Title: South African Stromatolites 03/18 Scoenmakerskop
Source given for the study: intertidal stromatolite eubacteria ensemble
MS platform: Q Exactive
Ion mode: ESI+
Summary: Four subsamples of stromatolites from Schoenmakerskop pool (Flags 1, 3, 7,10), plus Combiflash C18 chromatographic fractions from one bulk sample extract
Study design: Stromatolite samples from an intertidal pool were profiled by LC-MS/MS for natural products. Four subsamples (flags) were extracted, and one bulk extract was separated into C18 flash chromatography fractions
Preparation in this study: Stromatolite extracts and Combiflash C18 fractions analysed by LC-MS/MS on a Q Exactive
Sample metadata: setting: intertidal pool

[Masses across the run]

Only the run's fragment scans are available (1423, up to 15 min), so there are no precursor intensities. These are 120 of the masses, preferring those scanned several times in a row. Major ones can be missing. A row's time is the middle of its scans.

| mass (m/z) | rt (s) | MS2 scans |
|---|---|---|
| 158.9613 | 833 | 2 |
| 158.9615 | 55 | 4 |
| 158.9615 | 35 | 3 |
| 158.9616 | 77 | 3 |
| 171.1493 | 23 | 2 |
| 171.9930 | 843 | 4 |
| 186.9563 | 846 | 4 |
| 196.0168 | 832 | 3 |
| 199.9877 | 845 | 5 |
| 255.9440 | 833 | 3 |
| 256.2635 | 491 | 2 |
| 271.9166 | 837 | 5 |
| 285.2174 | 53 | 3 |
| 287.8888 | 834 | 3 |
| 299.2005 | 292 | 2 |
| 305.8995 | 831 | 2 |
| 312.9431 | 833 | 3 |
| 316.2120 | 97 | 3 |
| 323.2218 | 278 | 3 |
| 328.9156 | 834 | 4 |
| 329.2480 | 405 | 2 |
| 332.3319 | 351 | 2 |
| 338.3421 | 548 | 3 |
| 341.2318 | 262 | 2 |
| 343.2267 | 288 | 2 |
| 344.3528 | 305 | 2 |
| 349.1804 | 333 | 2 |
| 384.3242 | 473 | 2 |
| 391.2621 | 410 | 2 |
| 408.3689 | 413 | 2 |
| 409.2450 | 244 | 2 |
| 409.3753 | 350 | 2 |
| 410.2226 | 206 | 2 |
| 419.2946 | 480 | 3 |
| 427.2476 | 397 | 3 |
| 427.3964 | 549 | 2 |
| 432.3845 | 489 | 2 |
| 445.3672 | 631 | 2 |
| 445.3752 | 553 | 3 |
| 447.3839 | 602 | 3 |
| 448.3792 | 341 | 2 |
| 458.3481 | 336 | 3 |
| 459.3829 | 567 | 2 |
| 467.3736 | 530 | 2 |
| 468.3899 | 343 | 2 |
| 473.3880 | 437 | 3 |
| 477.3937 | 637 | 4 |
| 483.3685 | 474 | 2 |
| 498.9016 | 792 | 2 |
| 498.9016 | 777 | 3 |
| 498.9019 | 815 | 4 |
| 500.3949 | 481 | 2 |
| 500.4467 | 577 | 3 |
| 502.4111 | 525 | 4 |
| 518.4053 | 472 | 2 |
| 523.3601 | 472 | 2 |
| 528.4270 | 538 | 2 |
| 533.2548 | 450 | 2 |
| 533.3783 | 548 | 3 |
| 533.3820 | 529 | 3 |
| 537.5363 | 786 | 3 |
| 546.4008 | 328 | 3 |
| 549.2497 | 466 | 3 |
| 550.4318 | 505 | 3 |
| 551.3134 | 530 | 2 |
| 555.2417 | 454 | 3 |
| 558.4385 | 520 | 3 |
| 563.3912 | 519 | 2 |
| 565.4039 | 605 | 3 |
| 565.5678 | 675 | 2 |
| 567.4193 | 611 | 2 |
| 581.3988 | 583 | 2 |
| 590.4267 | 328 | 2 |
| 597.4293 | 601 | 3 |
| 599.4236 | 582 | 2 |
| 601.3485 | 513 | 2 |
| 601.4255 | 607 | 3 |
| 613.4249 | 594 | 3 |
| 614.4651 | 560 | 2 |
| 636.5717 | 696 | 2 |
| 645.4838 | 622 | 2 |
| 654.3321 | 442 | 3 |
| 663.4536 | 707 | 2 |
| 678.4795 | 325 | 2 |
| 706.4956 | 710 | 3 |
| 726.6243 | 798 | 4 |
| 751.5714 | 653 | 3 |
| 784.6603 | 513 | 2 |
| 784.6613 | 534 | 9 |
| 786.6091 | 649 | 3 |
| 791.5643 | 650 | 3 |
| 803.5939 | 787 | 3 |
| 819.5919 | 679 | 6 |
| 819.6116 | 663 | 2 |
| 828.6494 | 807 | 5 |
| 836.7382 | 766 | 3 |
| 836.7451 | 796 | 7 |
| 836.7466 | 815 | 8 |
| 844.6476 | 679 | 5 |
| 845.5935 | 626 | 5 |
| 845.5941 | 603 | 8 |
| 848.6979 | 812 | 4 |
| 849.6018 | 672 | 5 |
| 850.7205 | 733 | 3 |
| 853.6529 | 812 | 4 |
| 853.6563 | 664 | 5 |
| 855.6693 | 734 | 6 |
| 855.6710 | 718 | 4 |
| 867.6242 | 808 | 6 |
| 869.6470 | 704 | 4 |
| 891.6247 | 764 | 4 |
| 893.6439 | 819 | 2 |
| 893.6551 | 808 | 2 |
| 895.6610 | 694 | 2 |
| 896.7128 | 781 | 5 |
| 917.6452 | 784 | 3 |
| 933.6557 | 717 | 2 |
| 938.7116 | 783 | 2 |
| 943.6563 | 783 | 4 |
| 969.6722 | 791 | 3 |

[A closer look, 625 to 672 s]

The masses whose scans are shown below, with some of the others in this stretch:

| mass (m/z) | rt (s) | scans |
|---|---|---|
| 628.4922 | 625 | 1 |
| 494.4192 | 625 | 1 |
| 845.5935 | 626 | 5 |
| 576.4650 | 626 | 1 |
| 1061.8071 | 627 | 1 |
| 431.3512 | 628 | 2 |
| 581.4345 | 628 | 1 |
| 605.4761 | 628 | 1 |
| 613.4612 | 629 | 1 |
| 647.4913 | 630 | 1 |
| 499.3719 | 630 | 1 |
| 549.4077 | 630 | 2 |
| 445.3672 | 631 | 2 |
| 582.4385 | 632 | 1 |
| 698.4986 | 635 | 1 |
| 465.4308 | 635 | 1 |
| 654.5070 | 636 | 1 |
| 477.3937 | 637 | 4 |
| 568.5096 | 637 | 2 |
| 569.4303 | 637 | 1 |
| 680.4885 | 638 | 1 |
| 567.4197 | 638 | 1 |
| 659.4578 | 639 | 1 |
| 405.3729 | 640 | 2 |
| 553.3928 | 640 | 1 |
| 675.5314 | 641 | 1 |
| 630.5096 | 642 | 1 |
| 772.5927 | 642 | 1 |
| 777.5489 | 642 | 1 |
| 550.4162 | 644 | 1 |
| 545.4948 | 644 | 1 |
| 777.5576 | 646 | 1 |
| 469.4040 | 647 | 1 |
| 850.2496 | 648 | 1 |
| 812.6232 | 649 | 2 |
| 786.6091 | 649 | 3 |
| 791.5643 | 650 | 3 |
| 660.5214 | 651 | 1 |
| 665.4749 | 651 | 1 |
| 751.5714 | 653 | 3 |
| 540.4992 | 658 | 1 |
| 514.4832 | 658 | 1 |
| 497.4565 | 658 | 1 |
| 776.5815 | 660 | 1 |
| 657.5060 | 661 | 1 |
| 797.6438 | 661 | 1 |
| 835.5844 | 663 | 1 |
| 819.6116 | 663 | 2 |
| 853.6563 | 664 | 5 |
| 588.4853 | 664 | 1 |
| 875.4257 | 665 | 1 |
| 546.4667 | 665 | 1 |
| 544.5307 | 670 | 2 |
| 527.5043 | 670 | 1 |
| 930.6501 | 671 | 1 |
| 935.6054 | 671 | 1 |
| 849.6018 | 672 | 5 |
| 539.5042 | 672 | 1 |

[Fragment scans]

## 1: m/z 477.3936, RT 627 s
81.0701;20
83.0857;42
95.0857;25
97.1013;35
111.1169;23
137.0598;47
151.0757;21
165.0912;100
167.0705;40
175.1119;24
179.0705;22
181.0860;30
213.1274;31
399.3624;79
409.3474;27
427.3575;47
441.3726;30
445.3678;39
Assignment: The ion is C30H53O4+. Confidence 0.99.
Peaks: 445.3678 = C29H49O3+; 441.3726 = C30H49O2+; 427.3575 = C29H47O2+; 409.3474 = C29H45O+; 399.3624 = C28H47O+; 213.1274 = C15H17O+; 181.0860 = C10H13O3+; 179.0705 = C10H11O3+; 175.1119 = C12H15O+; 167.0705 = C9H11O3+; 165.0912 = C10H13O2+; 151.0757 = C9H11O2+; 137.0598 = C8H9O2+; 111.1169 = C8H15+; 97.1013 = C7H13+; 95.0857 = C7H11+; 83.0857 = C6H11+; 81.0701 = C6H9+

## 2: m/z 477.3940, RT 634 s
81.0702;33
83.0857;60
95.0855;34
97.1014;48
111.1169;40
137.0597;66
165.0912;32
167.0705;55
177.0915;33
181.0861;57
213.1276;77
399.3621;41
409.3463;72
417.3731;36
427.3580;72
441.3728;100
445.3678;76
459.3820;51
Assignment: The ion is C30H53O4+. Confidence 0.97.
Peaks: 459.3820 = C30H51O3+; 445.3678 = C29H49O3+; 441.3728 = C30H49O2+; 427.3580 = C29H47O2+; 417.3731 = C28H49O2+; 409.3463 = C29H45O+; 399.3621 = C28H47O+; 213.1276 = C15H17O+; 181.0861 = C10H13O3+; 177.0915 = C11H13O2+; 167.0705 = C9H11O3+; 165.0912 = C10H13O2+; 137.0597 = C8H9O2+; 111.1169 = C8H15+; 97.1014 = C7H13+; 95.0855 = C7H11+; 83.0857 = C6H11+; 81.0702 = C6H9+

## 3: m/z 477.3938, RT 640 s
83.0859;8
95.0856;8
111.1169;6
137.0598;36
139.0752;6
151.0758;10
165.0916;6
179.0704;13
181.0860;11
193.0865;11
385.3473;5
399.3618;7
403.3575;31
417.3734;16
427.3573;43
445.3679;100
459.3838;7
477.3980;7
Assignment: Likely formula C30H52O4 ([M+H]+, ion C30H53O4+). Confidence 0.89.
Peaks: 477.3980 = precursor; 459.3838 = C30H51O3+; 445.3679 = C29H49O3+; 427.3573 = C29H47O2+; 417.3734 = C28H49O2+; 403.3575 = C27H47O2+; 399.3618 = C28H47O+; 385.3473 = C27H45O+; 193.0865 = C11H13O3+; 181.0860 = C10H13O3+; 179.0704 = C10H11O3+; 165.0916 = C10H13O2+; 151.0758 = C9H11O2+; 139.0752 = C8H11O2+; 137.0598 = C8H9O2+; 111.1169 = C8H15+; 95.0856 = C7H11+; 83.0859 = C6H11+
Chance of each structure for C30H52O4 [M+H]+: COC12OC(C)(CCCC(C)CCCC(C)CCCC(C)C)CCC1=C(C)C(=O)C1(C)OC12C (in silico) 8%; CC(=O)C1(O)C(C)=C(C)C(=O)C12CCC(C)(CCCC(C)CCCCC(C)CCCC(C)C)O2 (in silico) 3%; not listed 89%

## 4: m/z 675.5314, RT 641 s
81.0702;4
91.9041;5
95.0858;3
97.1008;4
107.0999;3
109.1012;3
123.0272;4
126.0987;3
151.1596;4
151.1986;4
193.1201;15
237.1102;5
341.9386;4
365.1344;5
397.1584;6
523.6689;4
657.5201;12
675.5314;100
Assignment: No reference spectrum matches. No confident formula. Neutral losses: H2O to 657.5201. Fragments with one fitting formula: 109.1012 C8H13+, 97.1008 C7H13+, 95.0858 C7H11+, 81.0702 C6H9+.

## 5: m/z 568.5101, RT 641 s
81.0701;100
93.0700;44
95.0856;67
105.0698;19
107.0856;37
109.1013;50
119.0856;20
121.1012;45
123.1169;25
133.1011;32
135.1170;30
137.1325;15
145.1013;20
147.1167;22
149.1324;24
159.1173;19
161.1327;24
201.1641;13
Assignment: Likely formula C38H62O2 ([M+NH4]+, ion C38H66NO2+). Confidence 0.81.
Peaks: 201.1641 = C15H21+; 161.1327 = C12H17+; 159.1173 = C12H15+; 149.1324 = C11H17+; 147.1167 = C11H15+; 145.1013 = C11H13+; 137.1325 = C10H17+; 135.1170 = C10H15+; 133.1011 = C10H13+; 123.1169 = C9H15+; 121.1012 = C9H13+; 119.0856 = C9H11+; 109.1013 = C8H13+; 107.0856 = C8H11+; 105.0698 = C8H9+; 95.0856 = C7H11+; 93.0700 = C7H9+; 81.0701 = C6H9+

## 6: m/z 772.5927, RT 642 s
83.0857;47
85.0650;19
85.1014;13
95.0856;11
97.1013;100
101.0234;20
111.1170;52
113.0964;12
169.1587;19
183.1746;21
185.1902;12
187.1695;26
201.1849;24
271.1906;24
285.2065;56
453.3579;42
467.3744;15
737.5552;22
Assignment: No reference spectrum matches. No confident formula. Neutral losses: H2O + NH3 to 737.5552. Fragments with one fitting formula: 113.0964 C7H13O+, 111.1170 C8H15+, 101.0234 C4H5O3+, 97.1013 C7H13+, 95.0856 C7H11+, 85.1014 C6H13+, 85.0650 C5H9O+, 83.0857 C6H11+.

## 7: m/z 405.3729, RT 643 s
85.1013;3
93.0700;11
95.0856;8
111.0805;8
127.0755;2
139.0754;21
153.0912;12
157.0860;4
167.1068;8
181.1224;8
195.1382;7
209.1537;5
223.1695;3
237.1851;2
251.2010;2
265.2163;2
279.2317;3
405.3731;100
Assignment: Precursor ion composition C27H49O2+; no structure assigned.
Peaks: 405.3731 = precursor; 279.2317 = C18H31O2+; 265.2163 = C17H29O2+; 251.2010 = C16H27O2+; 237.1851 = C15H25O2+; 223.1695 = C14H23O2+; 209.1537 = C13H21O2+; 195.1382 = C12H19O2+; 181.1224 = C11H17O2+; 167.1068 = C10H15O2+; 153.0912 = C9H13O2+; 139.0754 = C8H11O2+; 127.0755 = C7H11O2+; 111.0805 = C7H11O+; 95.0856 = C7H11+; 93.0700 = C7H9+; 85.1013 = C6H13+

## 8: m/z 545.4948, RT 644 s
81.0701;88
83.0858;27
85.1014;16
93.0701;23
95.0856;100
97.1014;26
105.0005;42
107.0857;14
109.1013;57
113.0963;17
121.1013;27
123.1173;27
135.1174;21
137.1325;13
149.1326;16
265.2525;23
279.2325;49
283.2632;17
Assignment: Tentatively the lipid FA 36:3;O2 (C36H66O4, [M+H-H2O]+). Confidence 0.66.
Peaks: 283.2632 = C18H35O2+; 279.2325 = C18H31O2+; 265.2525 = C18H33O+; 149.1326 = C11H17+; 137.1325 = C10H17+; 135.1174 = C10H15+; 123.1173 = C9H15+; 121.1013 = C9H13+; 113.0963 = C7H13O+; 109.1013 = C8H13+; 107.0857 = C8H11+; 97.1014 = C7H13+; 95.0856 = C7H11+; 93.0701 = C7H9+; 85.1014 = C6H13+; 83.0858 = C6H11+; 81.0701 = C6H9+

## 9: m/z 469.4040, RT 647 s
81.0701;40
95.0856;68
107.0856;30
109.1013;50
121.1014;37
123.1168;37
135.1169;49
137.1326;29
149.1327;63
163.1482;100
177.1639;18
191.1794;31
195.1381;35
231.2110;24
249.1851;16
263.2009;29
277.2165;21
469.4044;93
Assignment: Likely formula C32H52O2 ([M+H]+, ion C32H53O2+). Confidence 0.73.
Peaks: 469.4044 = precursor; 277.2165 = C18H29O2+; 263.2009 = C17H27O2+; 249.1851 = C16H25O2+; 231.2110 = C17H27+; 195.1381 = C12H19O2+; 191.1794 = C14H23+; 177.1639 = C13H21+; 163.1482 = C12H19+; 149.1327 = C11H17+; 137.1326 = C10H17+; 135.1169 = C10H15+; 123.1168 = C9H15+; 121.1014 = C9H13+; 109.1013 = C8H13+; 107.0856 = C8H11+; 95.0856 = C7H11+; 81.0701 = C6H9+

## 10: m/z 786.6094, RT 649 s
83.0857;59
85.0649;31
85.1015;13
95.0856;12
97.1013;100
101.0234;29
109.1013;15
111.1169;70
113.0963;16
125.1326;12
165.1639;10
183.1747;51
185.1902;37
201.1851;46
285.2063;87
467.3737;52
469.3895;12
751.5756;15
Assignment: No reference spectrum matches. No confident formula. Fragments with one fitting formula: 165.1639 C12H21+, 125.1326 C9H17+, 113.0963 C7H13O+, 111.1169 C8H15+, 109.1013 C8H13+, 101.0234 C4H5O3+, 97.1013 C7H13+, 95.0856 C7H11+, 85.1015 C6H13+, 85.0649 C5H9O+, 83.0857 C6H11+.

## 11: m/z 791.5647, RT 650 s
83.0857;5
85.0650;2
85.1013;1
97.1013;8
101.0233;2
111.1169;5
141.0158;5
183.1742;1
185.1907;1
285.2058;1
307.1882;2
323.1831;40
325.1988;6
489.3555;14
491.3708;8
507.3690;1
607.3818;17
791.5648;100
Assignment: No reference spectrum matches. No confident formula. Fragments with one fitting formula: 111.1169 C8H15+, 101.0233 C4H5O3+, 97.1013 C7H13+, 83.0857 C6H11+.

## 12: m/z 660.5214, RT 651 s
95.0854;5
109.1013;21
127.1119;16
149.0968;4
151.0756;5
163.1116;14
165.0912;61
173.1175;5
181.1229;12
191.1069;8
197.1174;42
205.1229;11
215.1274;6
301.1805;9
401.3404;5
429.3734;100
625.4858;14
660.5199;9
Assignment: Tentative composition C40H70NO6+. Confidence 0.70. Likely class: Prenol lipids.
Peaks: 660.5199 = precursor; 625.4858 = C40H65O5+; 429.3734 = C29H49O2+; 401.3404 = C27H45O2+; 301.1805 = C19H25O3+; 215.1274 = C11H19O4+; 205.1229 = C13H17O2+; 197.1174 = C11H17O3+; 191.1069 = C12H15O2+; 181.1229 = C11H17O2+; 173.1175 = C9H17O3+; 165.0912 = C10H13O2+; 163.1116 = C11H15O+; 151.0756 = C9H11O2+; 149.0968 = C10H13O+; 127.1119 = C8H15O+; 109.1013 = C8H13+; 95.0854 = C7H11+
Chance of each structure for C40H66O6 [M+NH4]+: Cc1c(C)c2c(c(C)c1OCC(=O)CC(CCC(=O)C(C)C)C(=O)O)CCC(C)(CCCC(C)CCCC(C)CCCC(C)C)O2 44%; not listed 56%

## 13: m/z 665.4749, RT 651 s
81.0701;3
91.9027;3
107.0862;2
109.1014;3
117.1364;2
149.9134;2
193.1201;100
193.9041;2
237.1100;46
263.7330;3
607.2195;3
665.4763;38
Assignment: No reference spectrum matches. Tentative formulas, best first: C40H66NaO6+, score 0.15.

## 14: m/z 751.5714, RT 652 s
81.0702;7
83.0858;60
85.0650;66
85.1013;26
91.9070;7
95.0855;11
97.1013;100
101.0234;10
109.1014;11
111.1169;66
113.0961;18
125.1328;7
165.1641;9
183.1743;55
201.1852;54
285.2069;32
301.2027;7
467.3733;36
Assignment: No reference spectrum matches. Tentative formulas, best first: C44H79O9+, score 0.81. Top candidate: [M+H]+ of C44H78O9. If C44H79O9+: assigned ions: 467.3733 C28H51O5+, 285.2069 C16H29O4+, 201.1852 C12H25O2+, 183.1743 C12H23O+, 165.1641 C12H21+, 125.1328 C9H17+, 113.0961 C7H13O+, 111.1169 C8H15+, 109.1014 C8H13+, 101.0234 C4H5O3+, 97.1013 C7H13+, 95.0855 C7H11+, 85.1013 C6H13+, 85.0650 C5H9O+, 83.0858 C6H11+, 81.0702 C6H9+.

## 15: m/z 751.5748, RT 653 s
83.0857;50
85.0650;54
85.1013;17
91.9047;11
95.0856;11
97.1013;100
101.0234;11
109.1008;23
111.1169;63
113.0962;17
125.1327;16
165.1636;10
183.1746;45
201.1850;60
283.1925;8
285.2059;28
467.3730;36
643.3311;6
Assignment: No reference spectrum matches. Tentative formulas, best first: C44H79O9+, score 0.34. Fragments with one fitting formula: 165.1636 C12H21+, 125.1327 C9H17+, 113.0962 C7H13O+, 111.1169 C8H15+, 109.1008 C8H13+, 101.0234 C4H5O3+, 97.1013 C7H13+, 95.0856 C7H11+, 85.1013 C6H13+, 85.0650 C5H9O+, 83.0857 C6H11+.

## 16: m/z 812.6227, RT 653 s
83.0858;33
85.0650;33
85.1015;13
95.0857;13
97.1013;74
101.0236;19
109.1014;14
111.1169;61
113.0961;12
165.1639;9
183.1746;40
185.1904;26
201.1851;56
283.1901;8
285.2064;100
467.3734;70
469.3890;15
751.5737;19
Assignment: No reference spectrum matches. No confident formula. Fragments with one fitting formula: 165.1639 C12H21+, 113.0961 C7H13O+, 111.1169 C8H15+, 109.1014 C8H13+, 101.0236 C4H5O3+, 97.1013 C7H13+, 95.0857 C7H11+, 85.1015 C6H13+, 85.0650 C5H9O+, 83.0858 C6H11+.

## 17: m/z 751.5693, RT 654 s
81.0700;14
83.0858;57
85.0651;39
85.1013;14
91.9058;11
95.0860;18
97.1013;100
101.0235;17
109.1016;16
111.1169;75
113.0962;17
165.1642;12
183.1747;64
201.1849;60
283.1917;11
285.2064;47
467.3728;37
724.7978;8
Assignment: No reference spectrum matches. Tentative formulas, best first: C44H79O9+, score 0.30. Fragments with one fitting formula: 165.1642 C12H21+, 113.0962 C7H13O+, 111.1169 C8H15+, 109.1016 C8H13+, 101.0235 C4H5O3+, 97.1013 C7H13+, 95.0860 C7H11+, 85.1013 C6H13+, 85.0651 C5H9O+, 83.0858 C6H11+, 81.0700 C6H9+.

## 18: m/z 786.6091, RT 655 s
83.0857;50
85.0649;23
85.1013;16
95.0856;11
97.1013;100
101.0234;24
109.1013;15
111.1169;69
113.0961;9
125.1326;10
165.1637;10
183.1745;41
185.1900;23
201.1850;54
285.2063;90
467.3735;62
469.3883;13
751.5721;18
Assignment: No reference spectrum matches. No confident formula. Neutral losses: H2O + NH3 to 751.5721. Fragments with one fitting formula: 165.1637 C12H21+, 125.1326 C9H17+, 113.0961 C7H13O+, 111.1169 C8H15+, 109.1013 C8H13+, 101.0234 C4H5O3+, 97.1013 C7H13+, 95.0856 C7H11+, 85.1013 C6H13+, 85.0649 C5H9O+, 83.0857 C6H11+.

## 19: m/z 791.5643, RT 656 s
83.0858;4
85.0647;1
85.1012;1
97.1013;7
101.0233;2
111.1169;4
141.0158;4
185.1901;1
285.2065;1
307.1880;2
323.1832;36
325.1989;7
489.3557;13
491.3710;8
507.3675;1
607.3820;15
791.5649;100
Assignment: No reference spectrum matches. No confident formula. Fragments with one fitting formula: 111.1169 C8H15+, 97.1013 C7H13+, 83.0858 C6H11+.

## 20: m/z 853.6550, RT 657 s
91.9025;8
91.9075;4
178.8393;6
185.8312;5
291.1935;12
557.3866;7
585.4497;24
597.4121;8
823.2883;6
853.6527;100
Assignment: Tentative composition C51H90NaO8+.
Peaks: 853.6527 = precursor; 597.4121 = C35H58NaO6+; 557.3866 = C34H53O6+; 291.1935 = C16H28NaO3+

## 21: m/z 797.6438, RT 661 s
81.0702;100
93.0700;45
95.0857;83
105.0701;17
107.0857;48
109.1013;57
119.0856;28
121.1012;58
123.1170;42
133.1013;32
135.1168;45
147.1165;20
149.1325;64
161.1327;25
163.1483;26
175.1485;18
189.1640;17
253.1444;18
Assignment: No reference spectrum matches. No confident formula. Fragments with one fitting formula: 163.1483 C12H19+, 161.1327 C12H17+, 149.1325 C11H17+, 147.1165 C11H15+, 135.1168 C10H15+, 133.1013 C10H13+, 123.1170 C9H15+, 121.1012 C9H13+, 119.0856 C9H11+, 109.1013 C8H13+, 107.0857 C8H11+, 105.0701 C8H9+, 95.0857 C7H11+, 93.0700 C7H9+, 81.0702 C6H9+.

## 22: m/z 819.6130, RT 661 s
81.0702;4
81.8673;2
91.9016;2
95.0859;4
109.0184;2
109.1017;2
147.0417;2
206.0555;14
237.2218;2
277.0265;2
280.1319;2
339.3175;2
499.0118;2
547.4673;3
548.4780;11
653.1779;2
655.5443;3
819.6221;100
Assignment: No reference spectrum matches. No confident formula. Fragments with one fitting formula: 109.1017 C8H13+, 95.0859 C7H11+, 81.0702 C6H9+.

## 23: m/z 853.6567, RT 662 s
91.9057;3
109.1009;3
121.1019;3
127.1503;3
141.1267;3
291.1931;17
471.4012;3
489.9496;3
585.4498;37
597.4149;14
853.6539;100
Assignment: Tentative composition C51H90NaO8+.
Peaks: 853.6539 = precursor; 597.4149 = C35H58NaO6+; 291.1931 = C16H28NaO3+; 141.1267 = C9H17O+; 121.1019 = C9H13+; 109.1009 = C8H13+

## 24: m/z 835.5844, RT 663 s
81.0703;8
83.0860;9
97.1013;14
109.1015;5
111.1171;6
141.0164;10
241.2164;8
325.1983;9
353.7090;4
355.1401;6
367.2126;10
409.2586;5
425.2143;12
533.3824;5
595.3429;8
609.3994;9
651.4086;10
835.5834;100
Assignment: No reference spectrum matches. No confident formula. Fragments with one fitting formula: 111.1171 C8H15+, 109.1015 C8H13+, 97.1013 C7H13+, 83.0860 C6H11+, 81.0703 C6H9+.

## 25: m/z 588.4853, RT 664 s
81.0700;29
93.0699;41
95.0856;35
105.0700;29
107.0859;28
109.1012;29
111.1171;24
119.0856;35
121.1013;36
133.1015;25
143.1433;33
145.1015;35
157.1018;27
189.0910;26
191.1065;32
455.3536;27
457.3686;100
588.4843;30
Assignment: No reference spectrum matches. Tentative formulas, best first: C33H66NO7+, score 0.49. Fragments with one fitting formula: 157.1018 C12H13+, 145.1015 C11H13+, 143.1433 C9H19O+, 133.1015 C10H13+, 121.1013 C9H13+, 119.0856 C9H11+, 111.1171 C8H15+, 109.1012 C8H13+, 107.0859 C8H11+, 105.0700 C8H9+, 95.0856 C7H11+, 93.0699 C7H9+, 81.0700 C6H9+.

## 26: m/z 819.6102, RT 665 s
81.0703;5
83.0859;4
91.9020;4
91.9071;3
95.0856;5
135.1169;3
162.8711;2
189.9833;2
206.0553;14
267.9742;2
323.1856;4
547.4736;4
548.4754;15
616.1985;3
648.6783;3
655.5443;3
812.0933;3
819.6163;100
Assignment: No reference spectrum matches. No confident formula. Fragments with one fitting formula: 135.1169 C10H15+, 95.0856 C7H11+, 83.0859 C6H11+, 81.0703 C6H9+.

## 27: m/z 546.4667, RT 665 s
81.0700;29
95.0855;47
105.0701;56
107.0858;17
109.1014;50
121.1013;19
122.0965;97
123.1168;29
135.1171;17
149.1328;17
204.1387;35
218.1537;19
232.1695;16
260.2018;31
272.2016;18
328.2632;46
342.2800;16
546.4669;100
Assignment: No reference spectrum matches. Tentative formulas, best first: C38H60NO+, score 0.86. If C38H60NO+: fragment formulas: 342.2800 C23H36NO+, 328.2632 C22H34NO+, 272.2016 C18H26NO+, 260.2018 C17H26NO+, 232.1695 C15H22NO+, 218.1537 C14H20NO+, 204.1387 C13H18NO+, 149.1328 C11H17+, 135.1171 C10H15+, 123.1168 C9H15+, 122.0965 C8H12N+, 121.1013 C9H13+, 109.1014 C8H13+, 107.0858 C8H11+, 105.0701 C8H9+, 95.0855 C7H11+, 81.0700 C6H9+.

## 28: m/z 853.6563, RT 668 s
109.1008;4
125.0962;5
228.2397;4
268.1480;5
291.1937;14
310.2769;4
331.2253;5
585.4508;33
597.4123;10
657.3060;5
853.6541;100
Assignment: Tentative composition C51H90NaO8+.
Peaks: 853.6541 = precursor; 597.4123 = C35H58NaO6+; 331.2253 = C19H32NaO3+; 291.1937 = C16H28NaO3+; 125.0962 = C8H13O+; 109.1008 = C8H13+

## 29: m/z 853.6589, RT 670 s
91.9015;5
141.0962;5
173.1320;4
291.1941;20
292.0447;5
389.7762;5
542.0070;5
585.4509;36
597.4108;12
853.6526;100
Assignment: Tentative composition C51H90NaO8+.
Peaks: 853.6526 = precursor; 597.4108 = C35H58NaO6+; 291.1941 = C16H28NaO3+; 173.1320 = C13H17+

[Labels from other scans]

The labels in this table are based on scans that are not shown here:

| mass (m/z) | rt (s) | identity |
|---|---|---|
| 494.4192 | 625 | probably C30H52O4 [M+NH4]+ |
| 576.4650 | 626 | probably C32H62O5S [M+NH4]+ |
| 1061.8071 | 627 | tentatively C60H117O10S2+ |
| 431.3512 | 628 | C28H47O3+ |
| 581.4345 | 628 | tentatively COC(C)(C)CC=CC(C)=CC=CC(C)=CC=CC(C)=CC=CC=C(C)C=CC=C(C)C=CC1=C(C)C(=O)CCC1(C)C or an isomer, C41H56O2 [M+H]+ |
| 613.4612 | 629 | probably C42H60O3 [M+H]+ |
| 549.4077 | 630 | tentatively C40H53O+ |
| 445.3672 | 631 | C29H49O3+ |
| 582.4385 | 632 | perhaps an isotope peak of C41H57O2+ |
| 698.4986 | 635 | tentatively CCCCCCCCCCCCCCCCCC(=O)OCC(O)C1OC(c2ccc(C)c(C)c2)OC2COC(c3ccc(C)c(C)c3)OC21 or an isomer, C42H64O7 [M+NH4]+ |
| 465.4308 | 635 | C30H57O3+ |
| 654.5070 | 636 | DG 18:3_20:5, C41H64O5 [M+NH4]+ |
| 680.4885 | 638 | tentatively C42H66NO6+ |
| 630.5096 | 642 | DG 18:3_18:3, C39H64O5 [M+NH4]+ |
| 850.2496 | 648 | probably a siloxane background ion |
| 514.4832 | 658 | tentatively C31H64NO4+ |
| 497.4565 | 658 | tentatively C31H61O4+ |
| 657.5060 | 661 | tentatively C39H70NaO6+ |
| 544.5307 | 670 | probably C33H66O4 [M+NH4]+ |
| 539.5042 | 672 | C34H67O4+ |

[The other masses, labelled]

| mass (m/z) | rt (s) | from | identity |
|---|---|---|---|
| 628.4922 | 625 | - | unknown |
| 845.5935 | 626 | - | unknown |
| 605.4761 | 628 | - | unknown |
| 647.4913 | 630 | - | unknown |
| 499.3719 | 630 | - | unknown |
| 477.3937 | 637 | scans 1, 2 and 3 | probably C30H52O4 [M+H]+ |
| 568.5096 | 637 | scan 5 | probably C38H62O2 [M+NH4]+ |
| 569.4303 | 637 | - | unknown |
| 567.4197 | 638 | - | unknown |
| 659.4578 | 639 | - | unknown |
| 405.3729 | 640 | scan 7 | C27H49O2+ |
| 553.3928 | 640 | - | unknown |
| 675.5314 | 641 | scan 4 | unknown |
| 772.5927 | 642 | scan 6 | unknown |
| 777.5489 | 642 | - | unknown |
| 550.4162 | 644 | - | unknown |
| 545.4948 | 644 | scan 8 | tentatively FA 36:3;O2, C36H66O4 [M+H-H2O]+ |
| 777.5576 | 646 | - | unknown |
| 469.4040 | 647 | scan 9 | probably C32H52O2 [M+H]+ |
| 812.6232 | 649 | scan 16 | unknown |
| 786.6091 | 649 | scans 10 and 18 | unknown |
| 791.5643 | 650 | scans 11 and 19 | unknown |
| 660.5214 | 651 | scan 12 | tentatively C40H70NO6+ |
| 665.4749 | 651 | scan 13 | unknown |
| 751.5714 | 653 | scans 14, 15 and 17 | unknown |
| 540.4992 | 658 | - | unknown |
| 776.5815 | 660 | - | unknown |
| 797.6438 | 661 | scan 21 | unknown |
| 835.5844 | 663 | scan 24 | unknown |
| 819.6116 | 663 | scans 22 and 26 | unknown |
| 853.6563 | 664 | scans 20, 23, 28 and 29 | tentatively C51H90NaO8+ |
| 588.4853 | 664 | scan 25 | unknown |
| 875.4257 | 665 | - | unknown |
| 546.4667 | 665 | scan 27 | unknown |
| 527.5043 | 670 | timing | probably [M+H]+ of the molecule that gives 544.5307 (C33H66O4) |
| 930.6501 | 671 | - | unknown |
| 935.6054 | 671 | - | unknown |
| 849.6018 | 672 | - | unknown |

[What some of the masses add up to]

- At 670 s, 2 masses probably come from one molecule, C33H66O4: 544.5307 [M+NH4]+ and 527.5043 [M+H]+.